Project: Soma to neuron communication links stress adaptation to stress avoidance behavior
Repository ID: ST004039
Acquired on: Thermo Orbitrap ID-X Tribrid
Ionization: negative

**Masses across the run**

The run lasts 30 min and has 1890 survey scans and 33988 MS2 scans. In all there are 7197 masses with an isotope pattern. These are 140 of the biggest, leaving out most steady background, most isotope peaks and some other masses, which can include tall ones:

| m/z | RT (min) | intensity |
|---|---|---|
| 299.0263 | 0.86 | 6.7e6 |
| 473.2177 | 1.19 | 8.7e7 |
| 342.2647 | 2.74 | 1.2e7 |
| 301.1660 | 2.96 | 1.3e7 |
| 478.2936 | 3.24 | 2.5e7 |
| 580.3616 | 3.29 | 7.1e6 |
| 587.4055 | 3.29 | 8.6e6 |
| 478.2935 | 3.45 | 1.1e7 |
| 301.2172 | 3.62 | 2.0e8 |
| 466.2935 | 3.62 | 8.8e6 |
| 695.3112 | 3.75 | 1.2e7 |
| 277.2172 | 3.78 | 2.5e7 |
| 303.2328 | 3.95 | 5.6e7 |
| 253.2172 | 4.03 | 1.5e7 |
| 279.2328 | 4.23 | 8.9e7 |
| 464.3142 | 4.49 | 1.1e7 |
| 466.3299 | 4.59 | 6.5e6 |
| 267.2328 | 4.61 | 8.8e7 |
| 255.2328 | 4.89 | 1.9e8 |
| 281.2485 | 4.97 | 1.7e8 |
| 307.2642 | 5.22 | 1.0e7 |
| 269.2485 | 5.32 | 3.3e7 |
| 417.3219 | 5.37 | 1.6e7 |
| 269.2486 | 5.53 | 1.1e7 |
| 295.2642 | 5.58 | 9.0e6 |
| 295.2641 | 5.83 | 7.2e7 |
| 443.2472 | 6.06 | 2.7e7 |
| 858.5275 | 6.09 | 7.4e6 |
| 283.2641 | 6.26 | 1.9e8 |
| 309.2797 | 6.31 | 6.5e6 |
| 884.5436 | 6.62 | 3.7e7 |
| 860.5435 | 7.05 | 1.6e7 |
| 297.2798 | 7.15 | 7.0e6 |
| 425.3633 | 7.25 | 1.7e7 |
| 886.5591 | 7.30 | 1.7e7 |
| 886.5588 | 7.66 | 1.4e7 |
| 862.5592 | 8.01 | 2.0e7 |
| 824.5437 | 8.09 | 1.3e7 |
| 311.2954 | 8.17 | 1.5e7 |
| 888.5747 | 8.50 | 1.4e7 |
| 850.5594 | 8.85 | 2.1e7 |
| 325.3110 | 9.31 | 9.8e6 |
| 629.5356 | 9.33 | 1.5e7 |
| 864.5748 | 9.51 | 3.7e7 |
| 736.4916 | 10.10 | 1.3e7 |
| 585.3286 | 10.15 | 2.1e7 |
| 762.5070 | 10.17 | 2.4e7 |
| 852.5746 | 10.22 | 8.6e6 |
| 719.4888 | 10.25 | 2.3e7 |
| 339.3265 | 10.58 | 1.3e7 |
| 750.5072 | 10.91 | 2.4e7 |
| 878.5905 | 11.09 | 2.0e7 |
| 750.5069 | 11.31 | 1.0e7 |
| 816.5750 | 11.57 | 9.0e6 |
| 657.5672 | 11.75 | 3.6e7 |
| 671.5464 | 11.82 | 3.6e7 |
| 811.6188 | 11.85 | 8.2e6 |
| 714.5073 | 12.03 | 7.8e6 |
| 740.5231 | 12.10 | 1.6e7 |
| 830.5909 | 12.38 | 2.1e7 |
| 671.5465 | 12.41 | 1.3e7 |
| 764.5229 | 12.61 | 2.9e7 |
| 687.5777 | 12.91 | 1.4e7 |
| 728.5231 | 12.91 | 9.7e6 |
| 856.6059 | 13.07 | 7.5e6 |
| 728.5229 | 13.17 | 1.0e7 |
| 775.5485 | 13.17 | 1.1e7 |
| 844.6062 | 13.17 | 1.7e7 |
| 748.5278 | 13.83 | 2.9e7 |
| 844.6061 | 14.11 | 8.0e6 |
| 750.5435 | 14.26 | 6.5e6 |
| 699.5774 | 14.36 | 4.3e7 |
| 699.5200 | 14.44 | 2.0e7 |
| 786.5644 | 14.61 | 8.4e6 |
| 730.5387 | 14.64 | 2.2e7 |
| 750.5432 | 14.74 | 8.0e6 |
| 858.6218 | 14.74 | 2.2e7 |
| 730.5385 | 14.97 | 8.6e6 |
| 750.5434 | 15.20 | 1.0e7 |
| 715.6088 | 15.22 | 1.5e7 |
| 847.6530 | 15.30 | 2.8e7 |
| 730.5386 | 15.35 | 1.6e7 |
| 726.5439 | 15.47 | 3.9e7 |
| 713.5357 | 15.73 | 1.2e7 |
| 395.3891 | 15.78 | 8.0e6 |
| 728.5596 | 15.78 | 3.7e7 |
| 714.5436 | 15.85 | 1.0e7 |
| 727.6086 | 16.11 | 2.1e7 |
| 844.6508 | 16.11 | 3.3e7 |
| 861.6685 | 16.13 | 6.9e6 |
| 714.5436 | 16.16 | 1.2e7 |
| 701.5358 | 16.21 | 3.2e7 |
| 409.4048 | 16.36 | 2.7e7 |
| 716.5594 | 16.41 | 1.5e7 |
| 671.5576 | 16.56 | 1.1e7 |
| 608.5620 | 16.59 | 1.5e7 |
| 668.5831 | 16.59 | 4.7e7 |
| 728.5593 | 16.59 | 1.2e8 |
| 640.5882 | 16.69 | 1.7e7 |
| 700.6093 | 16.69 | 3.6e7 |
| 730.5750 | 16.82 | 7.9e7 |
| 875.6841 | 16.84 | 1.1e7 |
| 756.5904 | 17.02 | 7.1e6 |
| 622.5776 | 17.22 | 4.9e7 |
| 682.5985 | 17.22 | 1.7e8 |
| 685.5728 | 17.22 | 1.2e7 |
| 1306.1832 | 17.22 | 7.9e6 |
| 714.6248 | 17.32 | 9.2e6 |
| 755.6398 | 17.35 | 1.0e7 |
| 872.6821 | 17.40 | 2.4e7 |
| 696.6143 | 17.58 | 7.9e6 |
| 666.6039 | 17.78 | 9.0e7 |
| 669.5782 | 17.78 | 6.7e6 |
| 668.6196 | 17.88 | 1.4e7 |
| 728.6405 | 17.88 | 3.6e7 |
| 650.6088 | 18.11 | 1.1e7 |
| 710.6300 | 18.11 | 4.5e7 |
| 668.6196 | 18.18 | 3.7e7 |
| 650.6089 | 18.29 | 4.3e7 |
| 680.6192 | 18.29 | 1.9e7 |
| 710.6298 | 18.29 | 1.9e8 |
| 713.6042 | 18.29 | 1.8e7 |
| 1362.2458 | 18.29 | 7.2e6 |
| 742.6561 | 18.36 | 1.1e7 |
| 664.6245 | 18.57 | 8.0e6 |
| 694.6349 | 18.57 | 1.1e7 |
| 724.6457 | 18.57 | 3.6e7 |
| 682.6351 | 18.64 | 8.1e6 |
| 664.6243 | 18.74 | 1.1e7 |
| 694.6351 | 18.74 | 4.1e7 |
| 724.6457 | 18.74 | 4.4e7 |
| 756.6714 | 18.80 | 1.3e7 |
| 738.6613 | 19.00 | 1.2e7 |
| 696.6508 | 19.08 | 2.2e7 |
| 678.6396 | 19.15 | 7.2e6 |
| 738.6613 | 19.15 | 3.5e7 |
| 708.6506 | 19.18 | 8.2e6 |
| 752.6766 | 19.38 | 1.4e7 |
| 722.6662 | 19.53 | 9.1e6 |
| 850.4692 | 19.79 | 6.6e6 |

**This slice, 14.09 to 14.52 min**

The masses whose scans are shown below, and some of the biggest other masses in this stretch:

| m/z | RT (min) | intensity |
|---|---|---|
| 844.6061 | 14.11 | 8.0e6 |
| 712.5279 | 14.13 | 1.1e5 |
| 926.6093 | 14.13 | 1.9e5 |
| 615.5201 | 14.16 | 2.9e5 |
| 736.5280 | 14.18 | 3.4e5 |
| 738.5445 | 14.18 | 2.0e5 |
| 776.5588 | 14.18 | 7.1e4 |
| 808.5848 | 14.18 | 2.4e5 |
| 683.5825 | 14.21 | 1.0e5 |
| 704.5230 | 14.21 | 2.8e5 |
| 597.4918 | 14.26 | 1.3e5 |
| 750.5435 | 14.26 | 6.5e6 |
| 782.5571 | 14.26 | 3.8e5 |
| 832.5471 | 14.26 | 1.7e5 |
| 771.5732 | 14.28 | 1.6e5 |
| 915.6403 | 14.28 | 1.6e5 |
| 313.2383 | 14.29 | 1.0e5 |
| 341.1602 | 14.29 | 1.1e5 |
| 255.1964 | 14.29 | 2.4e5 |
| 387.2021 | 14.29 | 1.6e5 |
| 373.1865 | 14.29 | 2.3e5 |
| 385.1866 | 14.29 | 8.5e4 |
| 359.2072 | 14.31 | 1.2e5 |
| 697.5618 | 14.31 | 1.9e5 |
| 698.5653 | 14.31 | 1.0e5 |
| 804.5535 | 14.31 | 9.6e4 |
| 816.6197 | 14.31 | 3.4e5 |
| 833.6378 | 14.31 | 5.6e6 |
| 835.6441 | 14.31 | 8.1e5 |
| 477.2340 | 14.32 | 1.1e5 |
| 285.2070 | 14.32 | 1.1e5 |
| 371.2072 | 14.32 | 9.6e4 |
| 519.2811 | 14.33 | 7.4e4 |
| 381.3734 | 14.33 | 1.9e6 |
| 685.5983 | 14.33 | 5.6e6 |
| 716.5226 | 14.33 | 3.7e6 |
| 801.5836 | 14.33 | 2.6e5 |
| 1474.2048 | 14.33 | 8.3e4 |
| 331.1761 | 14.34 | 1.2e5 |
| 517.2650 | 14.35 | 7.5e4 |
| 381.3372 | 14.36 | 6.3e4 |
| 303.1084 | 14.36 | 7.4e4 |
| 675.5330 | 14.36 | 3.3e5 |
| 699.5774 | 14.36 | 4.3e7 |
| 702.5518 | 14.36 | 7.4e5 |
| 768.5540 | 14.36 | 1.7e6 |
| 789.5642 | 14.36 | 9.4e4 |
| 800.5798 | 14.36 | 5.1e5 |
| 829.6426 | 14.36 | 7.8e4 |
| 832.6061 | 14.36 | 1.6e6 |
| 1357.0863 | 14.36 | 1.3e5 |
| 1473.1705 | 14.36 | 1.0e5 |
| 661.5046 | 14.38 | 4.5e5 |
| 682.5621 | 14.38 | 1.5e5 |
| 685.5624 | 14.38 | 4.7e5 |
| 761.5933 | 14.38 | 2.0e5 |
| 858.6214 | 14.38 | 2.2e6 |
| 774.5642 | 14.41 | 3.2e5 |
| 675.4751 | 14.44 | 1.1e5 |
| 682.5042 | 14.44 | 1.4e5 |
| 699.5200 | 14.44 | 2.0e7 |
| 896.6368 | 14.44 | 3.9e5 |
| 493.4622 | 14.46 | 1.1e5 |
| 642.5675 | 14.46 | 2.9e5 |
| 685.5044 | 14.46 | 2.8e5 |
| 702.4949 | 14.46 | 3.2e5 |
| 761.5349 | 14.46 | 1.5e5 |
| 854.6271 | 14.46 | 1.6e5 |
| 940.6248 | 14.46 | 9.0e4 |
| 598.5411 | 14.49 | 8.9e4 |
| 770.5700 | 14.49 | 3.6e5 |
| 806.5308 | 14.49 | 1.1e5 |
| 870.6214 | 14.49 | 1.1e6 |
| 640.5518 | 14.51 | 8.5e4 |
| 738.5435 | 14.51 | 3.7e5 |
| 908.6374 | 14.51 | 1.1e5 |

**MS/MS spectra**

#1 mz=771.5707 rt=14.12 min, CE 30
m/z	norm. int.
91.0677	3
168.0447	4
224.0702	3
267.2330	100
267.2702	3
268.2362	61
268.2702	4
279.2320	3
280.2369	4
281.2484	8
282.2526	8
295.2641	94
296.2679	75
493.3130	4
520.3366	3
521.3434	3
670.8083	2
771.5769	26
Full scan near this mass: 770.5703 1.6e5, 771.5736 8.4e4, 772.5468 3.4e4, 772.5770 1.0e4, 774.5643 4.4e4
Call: Ion formula probably C43H81NO8P-.

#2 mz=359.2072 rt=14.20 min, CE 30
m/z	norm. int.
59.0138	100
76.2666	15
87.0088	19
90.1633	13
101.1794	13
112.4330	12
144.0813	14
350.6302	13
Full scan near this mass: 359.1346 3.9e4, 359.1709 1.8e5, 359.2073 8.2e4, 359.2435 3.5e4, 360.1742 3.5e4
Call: Ion formula C18H31O7-; adduct and structure open. A better scan would help confirm this. Confidence 0.96. The spectrum may be mixed.
Peaks:
59.0138: C2H3O2-
87.0088: C3H3O3-

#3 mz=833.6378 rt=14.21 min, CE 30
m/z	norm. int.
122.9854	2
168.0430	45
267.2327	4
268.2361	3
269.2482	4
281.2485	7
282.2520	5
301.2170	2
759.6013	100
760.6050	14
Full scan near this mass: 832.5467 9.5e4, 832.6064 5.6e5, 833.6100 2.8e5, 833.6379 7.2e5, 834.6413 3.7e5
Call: Likely the lipid SM 38:1;O3 (C43H87N2O7P, [M+CH3COO]-). Confidence 0.88.
Peaks:
168.0430: C4H11NO4P-
281.2485: C18H33O2-
759.6013: C42H84N2O7P- loss of C3H6O2

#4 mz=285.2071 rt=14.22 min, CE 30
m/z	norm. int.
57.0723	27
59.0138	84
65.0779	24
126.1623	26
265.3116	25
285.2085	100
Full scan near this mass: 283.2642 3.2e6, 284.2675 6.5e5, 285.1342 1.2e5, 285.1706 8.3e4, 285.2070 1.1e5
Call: Ion formula probably C16H29O4-. The spectrum may be mixed.

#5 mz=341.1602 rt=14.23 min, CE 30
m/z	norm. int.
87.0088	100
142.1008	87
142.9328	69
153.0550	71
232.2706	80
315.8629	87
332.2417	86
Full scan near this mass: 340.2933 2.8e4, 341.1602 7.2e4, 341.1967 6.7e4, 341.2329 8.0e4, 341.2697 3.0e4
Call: Ion formula probably C17H25O7-. The spectrum may be mixed.

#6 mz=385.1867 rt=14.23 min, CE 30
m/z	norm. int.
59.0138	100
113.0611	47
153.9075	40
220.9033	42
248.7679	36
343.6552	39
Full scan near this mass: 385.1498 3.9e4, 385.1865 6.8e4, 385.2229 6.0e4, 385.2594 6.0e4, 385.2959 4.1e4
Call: Ion formula probably C19H29O8-. A better scan would help confirm this. The spectrum may be mixed.

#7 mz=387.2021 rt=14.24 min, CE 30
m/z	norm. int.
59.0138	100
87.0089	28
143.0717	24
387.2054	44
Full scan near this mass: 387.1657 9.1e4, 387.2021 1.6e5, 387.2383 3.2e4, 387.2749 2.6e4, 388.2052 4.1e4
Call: Ion formula probably C19H31O8-. Confidence 0.57.
Peaks:
59.0138: C2H3O2-
87.0089: C3H3O3-
143.0717: C7H11O3-
387.2054: C19H31O8- precursor

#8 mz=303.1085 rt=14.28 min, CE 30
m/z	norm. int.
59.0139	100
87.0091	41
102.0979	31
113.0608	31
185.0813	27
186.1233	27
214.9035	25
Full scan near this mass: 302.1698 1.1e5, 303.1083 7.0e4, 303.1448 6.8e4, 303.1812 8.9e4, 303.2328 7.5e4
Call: Ion formula probably C13H19O8-. Confidence 0.69. The spectrum may be mixed.
Peaks:
59.0139: C2H3O2-
87.0091: C3H3O3-
113.0608: C6H9O2-
185.0813: C9H13O4-

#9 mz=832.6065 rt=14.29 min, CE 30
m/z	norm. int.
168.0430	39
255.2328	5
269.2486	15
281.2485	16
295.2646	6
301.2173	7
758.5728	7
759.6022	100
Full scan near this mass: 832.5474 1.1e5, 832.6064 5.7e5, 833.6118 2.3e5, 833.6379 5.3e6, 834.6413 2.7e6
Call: Ion formula probably C45H87NO10P-.

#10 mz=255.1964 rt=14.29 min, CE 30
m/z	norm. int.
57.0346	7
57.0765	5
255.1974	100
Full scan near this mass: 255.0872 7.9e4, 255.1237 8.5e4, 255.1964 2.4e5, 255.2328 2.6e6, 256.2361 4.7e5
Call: Ion formula probably C15H27O3-. A better scan would help confirm this. Confidence 0.90. The spectrum may be mixed.
Peaks:
57.0346: C3H5O-
255.1974: C15H27O3- precursor

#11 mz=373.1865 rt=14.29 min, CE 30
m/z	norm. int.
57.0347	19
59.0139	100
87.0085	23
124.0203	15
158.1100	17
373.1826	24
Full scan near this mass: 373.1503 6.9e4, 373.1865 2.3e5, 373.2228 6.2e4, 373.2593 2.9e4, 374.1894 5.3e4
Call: Ion formula probably C18H29O8-. Confidence 0.72.
Peaks:
57.0347: C3H5O-
59.0139: C2H3O2-
87.0085: C3H3O3-
158.1100: C12H14-•
373.1826: C18H29O8- precursor

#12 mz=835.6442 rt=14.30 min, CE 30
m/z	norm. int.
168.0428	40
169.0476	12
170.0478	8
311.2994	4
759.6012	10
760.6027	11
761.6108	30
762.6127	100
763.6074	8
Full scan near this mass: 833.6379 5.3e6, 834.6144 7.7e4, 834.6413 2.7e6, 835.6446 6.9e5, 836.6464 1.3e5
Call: Ion formula probably C45H90N2O9P-. What was isolated is the M+2 isotope of that ion.

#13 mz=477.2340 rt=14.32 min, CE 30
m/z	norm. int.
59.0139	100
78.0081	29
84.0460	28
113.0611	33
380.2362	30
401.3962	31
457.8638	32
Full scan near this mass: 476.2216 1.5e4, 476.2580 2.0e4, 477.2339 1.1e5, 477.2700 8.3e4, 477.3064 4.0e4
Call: Ion formula probably C22H37O11-. A better scan would help confirm this. The spectrum may be mixed.

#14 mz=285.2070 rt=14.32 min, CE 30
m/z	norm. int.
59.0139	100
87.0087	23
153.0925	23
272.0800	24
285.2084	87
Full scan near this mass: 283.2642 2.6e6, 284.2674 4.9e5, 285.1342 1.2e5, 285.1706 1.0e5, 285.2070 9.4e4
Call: Likely formula C16H30O4 ([M-H]-, ion C16H29O4-). Confidence 0.73. The spectrum may be mixed.
Peaks:
59.0139: C2H3O2-
87.0087: C3H3O3-
153.0925: C9H13O2-
285.2084: C16H29O4- precursor

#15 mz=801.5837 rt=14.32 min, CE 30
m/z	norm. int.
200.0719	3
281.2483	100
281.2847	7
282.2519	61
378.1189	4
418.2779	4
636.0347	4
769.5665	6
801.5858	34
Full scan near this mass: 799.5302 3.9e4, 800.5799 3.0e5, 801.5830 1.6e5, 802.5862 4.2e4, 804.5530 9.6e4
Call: Likely the lipid PS O-38:2 (C44H84NO9P, [M-H]-). What was isolated is the M+1 isotope of that ion. Confidence 0.88.

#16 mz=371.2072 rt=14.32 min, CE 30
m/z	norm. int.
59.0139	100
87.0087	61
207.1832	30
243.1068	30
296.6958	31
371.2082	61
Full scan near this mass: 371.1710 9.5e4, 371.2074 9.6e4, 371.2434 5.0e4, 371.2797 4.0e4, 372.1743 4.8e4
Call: Ion formula probably C19H31O7-. Confidence 0.85. The spectrum may be mixed.
Peaks:
59.0139: C2H3O2-
87.0087: C3H3O3-
371.2082: C19H31O7- precursor

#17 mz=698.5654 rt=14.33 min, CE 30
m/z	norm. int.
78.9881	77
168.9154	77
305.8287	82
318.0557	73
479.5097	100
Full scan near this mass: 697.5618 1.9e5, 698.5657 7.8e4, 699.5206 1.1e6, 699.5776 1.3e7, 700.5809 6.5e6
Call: Likely inorganic or metal-containing ion. Confidence 0.65.

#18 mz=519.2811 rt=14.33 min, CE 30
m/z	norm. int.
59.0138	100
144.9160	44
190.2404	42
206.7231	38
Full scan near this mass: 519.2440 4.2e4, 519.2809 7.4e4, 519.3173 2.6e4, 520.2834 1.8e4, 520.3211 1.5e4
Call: Ion formula probably C25H43O11-. A better scan would help confirm this. Much of the strong signal is not assigned to this ion.

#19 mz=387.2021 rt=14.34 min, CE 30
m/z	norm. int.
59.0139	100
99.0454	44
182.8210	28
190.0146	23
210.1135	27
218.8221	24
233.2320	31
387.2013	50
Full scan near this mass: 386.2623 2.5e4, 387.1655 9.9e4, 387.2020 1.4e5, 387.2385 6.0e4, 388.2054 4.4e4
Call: Ion formula C19H31O8-; adduct and structure open. A better scan would help confirm this. Confidence 0.90. The spectrum may be mixed.
Peaks:
59.0139: C2H3O2-
99.0454: C5H7O2-
387.2013: C19H31O8- precursor

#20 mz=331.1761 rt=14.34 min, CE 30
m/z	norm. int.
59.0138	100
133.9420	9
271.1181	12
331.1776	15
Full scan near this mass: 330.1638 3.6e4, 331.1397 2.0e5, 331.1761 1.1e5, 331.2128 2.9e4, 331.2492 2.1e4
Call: Ion formula probably C16H27O7-. Confidence 0.82. The spectrum may be mixed.
Peaks:
59.0138: C2H3O2-
271.1181: C13H19O6- loss of C3H8O
331.1776: C16H27O7- precursor

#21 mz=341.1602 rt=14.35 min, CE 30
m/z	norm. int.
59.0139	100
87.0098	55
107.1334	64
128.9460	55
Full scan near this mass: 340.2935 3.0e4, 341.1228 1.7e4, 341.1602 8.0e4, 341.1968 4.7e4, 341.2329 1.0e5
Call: Ion formula probably C17H25O7-. The spectrum may be mixed.

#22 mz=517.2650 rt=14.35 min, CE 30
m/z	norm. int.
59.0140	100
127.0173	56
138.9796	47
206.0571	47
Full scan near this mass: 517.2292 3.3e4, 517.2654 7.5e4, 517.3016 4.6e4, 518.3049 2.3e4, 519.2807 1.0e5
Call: Ion formula probably C25H41O11-. Another ion of the same compound would help confirm this. The spectrum may be mixed.

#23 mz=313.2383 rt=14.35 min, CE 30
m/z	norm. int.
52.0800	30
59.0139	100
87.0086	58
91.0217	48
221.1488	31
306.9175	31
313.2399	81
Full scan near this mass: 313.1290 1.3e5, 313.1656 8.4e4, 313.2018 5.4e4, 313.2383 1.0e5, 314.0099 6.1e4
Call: Ion formula probably C18H33O4-. A better scan would help confirm this. Confidence 0.88. The spectrum may be mixed.
Peaks:
59.0139: C2H3O2-
87.0086: C3H3O3-
313.2399: C18H33O4- precursor

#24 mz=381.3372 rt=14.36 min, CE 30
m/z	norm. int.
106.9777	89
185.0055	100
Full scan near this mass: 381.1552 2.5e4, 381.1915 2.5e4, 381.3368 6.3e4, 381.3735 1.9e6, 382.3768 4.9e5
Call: Ion formula probably C24H45O3-. A better scan would help confirm this. The spectrum may be mixed.

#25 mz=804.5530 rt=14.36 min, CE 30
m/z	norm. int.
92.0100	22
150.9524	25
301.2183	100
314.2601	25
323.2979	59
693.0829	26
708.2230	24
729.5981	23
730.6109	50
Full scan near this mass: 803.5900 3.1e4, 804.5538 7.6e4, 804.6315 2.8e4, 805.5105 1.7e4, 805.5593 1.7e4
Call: Ion formula probably C46H79NO8P-.

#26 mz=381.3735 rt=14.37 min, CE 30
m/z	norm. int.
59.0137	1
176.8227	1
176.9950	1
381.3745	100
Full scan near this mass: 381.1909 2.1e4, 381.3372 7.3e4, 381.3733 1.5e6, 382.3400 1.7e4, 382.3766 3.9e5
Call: Ion formula probably C25H49O2-.

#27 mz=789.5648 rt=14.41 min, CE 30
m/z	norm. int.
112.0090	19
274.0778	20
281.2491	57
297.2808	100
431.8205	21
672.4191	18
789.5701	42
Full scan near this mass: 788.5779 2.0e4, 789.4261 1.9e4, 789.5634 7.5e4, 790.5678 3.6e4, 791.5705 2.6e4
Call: Ion formula probably C43H82O10P-. Confidence 0.69.
Peaks:
281.2491: C18H33O2-
297.2808: C19H37O2-
789.5701: C43H82O10P- precursor

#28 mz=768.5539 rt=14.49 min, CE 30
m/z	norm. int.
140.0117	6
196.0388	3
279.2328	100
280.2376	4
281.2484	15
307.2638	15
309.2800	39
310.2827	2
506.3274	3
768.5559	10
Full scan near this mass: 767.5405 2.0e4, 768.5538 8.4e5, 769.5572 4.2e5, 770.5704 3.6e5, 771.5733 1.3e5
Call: Lipid: PE 38:3 (C43H80NO8P, [M-H]-).
Peaks:
140.0117: C2H7NO4P-
279.2328: C18H31O2-
281.2484: C18H33O2-
307.2638: C20H35O2-
309.2800: C20H37O2-
768.5559: C43H79NO8P- precursor

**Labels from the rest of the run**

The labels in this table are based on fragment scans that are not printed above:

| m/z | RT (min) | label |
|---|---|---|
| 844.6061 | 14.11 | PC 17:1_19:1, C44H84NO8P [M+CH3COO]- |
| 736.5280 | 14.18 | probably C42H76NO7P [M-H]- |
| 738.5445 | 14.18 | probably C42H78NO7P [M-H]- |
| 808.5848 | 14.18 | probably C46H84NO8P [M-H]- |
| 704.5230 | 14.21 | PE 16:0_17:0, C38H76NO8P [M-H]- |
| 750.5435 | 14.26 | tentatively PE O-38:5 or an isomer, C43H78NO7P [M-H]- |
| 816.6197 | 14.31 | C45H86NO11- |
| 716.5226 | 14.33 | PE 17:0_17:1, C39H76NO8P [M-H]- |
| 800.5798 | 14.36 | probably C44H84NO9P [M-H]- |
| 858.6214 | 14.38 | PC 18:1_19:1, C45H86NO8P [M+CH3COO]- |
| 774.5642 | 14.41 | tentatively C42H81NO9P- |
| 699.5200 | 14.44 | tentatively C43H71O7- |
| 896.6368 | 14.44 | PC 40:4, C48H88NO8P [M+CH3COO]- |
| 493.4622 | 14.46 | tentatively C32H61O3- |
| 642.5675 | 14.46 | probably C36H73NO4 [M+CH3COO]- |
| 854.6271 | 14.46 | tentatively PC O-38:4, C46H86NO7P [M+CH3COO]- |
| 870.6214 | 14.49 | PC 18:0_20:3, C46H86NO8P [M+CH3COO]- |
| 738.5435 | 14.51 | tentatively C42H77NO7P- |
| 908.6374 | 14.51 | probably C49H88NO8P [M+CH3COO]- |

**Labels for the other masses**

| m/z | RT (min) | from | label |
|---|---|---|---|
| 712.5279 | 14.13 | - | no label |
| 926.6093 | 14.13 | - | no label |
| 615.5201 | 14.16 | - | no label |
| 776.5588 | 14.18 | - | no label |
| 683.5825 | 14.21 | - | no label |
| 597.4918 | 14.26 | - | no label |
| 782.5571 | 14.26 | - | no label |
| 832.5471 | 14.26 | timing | probably [M-H+CH3COONa]- of the molecule that gives 750.5435 (tentatively PE O-38:5 or an isomer) |
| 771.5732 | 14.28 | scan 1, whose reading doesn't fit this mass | no label |
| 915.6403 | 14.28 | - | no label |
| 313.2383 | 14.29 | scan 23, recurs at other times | tentatively C18H33O4- (the spectrum may be mixed) (perhaps background, or a peak's tail) |
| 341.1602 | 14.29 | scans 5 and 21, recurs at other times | tentatively C17H25O7- (the spectrum may be mixed) (perhaps background, or a peak's tail) |
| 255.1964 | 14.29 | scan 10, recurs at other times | tentatively C15H27O3- (the spectrum may be mixed) (perhaps background, or a peak's tail) |
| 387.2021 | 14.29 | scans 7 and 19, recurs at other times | tentatively C19H31O8- (perhaps background, or a peak's tail) |
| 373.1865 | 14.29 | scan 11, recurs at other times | tentatively C18H29O8- (perhaps background, or a peak's tail) |
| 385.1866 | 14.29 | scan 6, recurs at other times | tentatively C19H29O8- (the spectrum may be mixed) (perhaps background, or a peak's tail) |
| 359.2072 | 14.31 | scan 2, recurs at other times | probably C18H31O7- (the spectrum may be mixed) (perhaps background, or a peak's tail) |
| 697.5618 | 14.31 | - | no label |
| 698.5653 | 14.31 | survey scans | probably an isotope peak of 697.5618 |
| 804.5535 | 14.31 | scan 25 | tentatively C46H79NO8P- |
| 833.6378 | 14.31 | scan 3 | likely SM 38:1;O3, C43H87N2O7P [M+CH3COO]- |
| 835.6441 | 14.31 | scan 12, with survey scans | probably an isotope peak of 833.6378 |
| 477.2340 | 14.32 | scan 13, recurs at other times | tentatively C22H37O11- (the spectrum may be mixed) (perhaps background, or a peak's tail) |
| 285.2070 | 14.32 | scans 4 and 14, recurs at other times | probably C16H30O4 [M-H]- (the spectrum may be mixed) (perhaps background, or a peak's tail) |
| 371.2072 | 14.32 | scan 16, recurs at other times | tentatively C19H31O7- (the spectrum may be mixed) (perhaps background, or a peak's tail) |
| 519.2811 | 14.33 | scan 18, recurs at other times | tentatively C25H43O11- (the spectrum may be mixed) (perhaps background, or a peak's tail) |
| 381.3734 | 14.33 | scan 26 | tentatively C25H49O2- |
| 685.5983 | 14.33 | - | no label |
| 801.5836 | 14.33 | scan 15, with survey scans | probably an isotope peak of 800.5798 |
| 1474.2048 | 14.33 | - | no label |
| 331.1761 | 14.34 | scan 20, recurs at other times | tentatively C16H27O7- (the spectrum may be mixed) (perhaps background, or a peak's tail) |
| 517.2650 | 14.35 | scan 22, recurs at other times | tentatively C25H41O11- (the spectrum may be mixed) (perhaps background, or a peak's tail) |
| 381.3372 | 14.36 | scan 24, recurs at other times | tentatively C24H45O3- (the spectrum may be mixed) (perhaps background, or a peak's tail) |
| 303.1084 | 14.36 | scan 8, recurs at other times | tentatively C13H19O8- (the spectrum may be mixed) (perhaps background, or a peak's tail) |
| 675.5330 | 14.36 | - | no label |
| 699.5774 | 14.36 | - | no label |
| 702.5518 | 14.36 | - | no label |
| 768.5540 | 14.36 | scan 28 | PE 38:3, C43H80NO8P [M-H]- |
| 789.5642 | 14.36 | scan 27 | tentatively C43H82O10P- |
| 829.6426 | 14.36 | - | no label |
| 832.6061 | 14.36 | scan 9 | tentatively C45H87NO10P- |
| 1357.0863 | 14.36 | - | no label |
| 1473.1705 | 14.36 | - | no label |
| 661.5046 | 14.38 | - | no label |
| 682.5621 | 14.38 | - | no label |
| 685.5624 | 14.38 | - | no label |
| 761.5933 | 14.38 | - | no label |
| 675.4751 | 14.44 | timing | probably [M+Cl]- of the molecule that gives 699.5200 (tentatively C41H68O5) |
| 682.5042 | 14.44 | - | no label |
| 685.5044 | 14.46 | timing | probably [M+HCOO]- of the molecule that gives 699.5200 (tentatively C41H68O5) |
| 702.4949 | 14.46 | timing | probably [M+NO3]- of the molecule that gives 699.5200 (tentatively C41H68O5) |
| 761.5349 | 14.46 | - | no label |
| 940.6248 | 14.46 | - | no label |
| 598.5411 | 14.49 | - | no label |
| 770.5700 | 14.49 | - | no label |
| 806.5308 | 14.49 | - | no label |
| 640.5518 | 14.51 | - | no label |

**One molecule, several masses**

- At 14.26 min, 2 masses probably come from one molecule, tentatively PE O-38:5 or an isomer (C43H78NO7P): 750.5435 [M-H]- and 832.5471 [M-H+CH3COONa]-.
- At 14.44 min, 4 masses probably come from one molecule, C41H68O5: 699.5200 [M+CH3COO]-, 685.5044 [M+HCOO]-, 675.4751 [M+Cl]- and 702.4949 [M+NO3]-.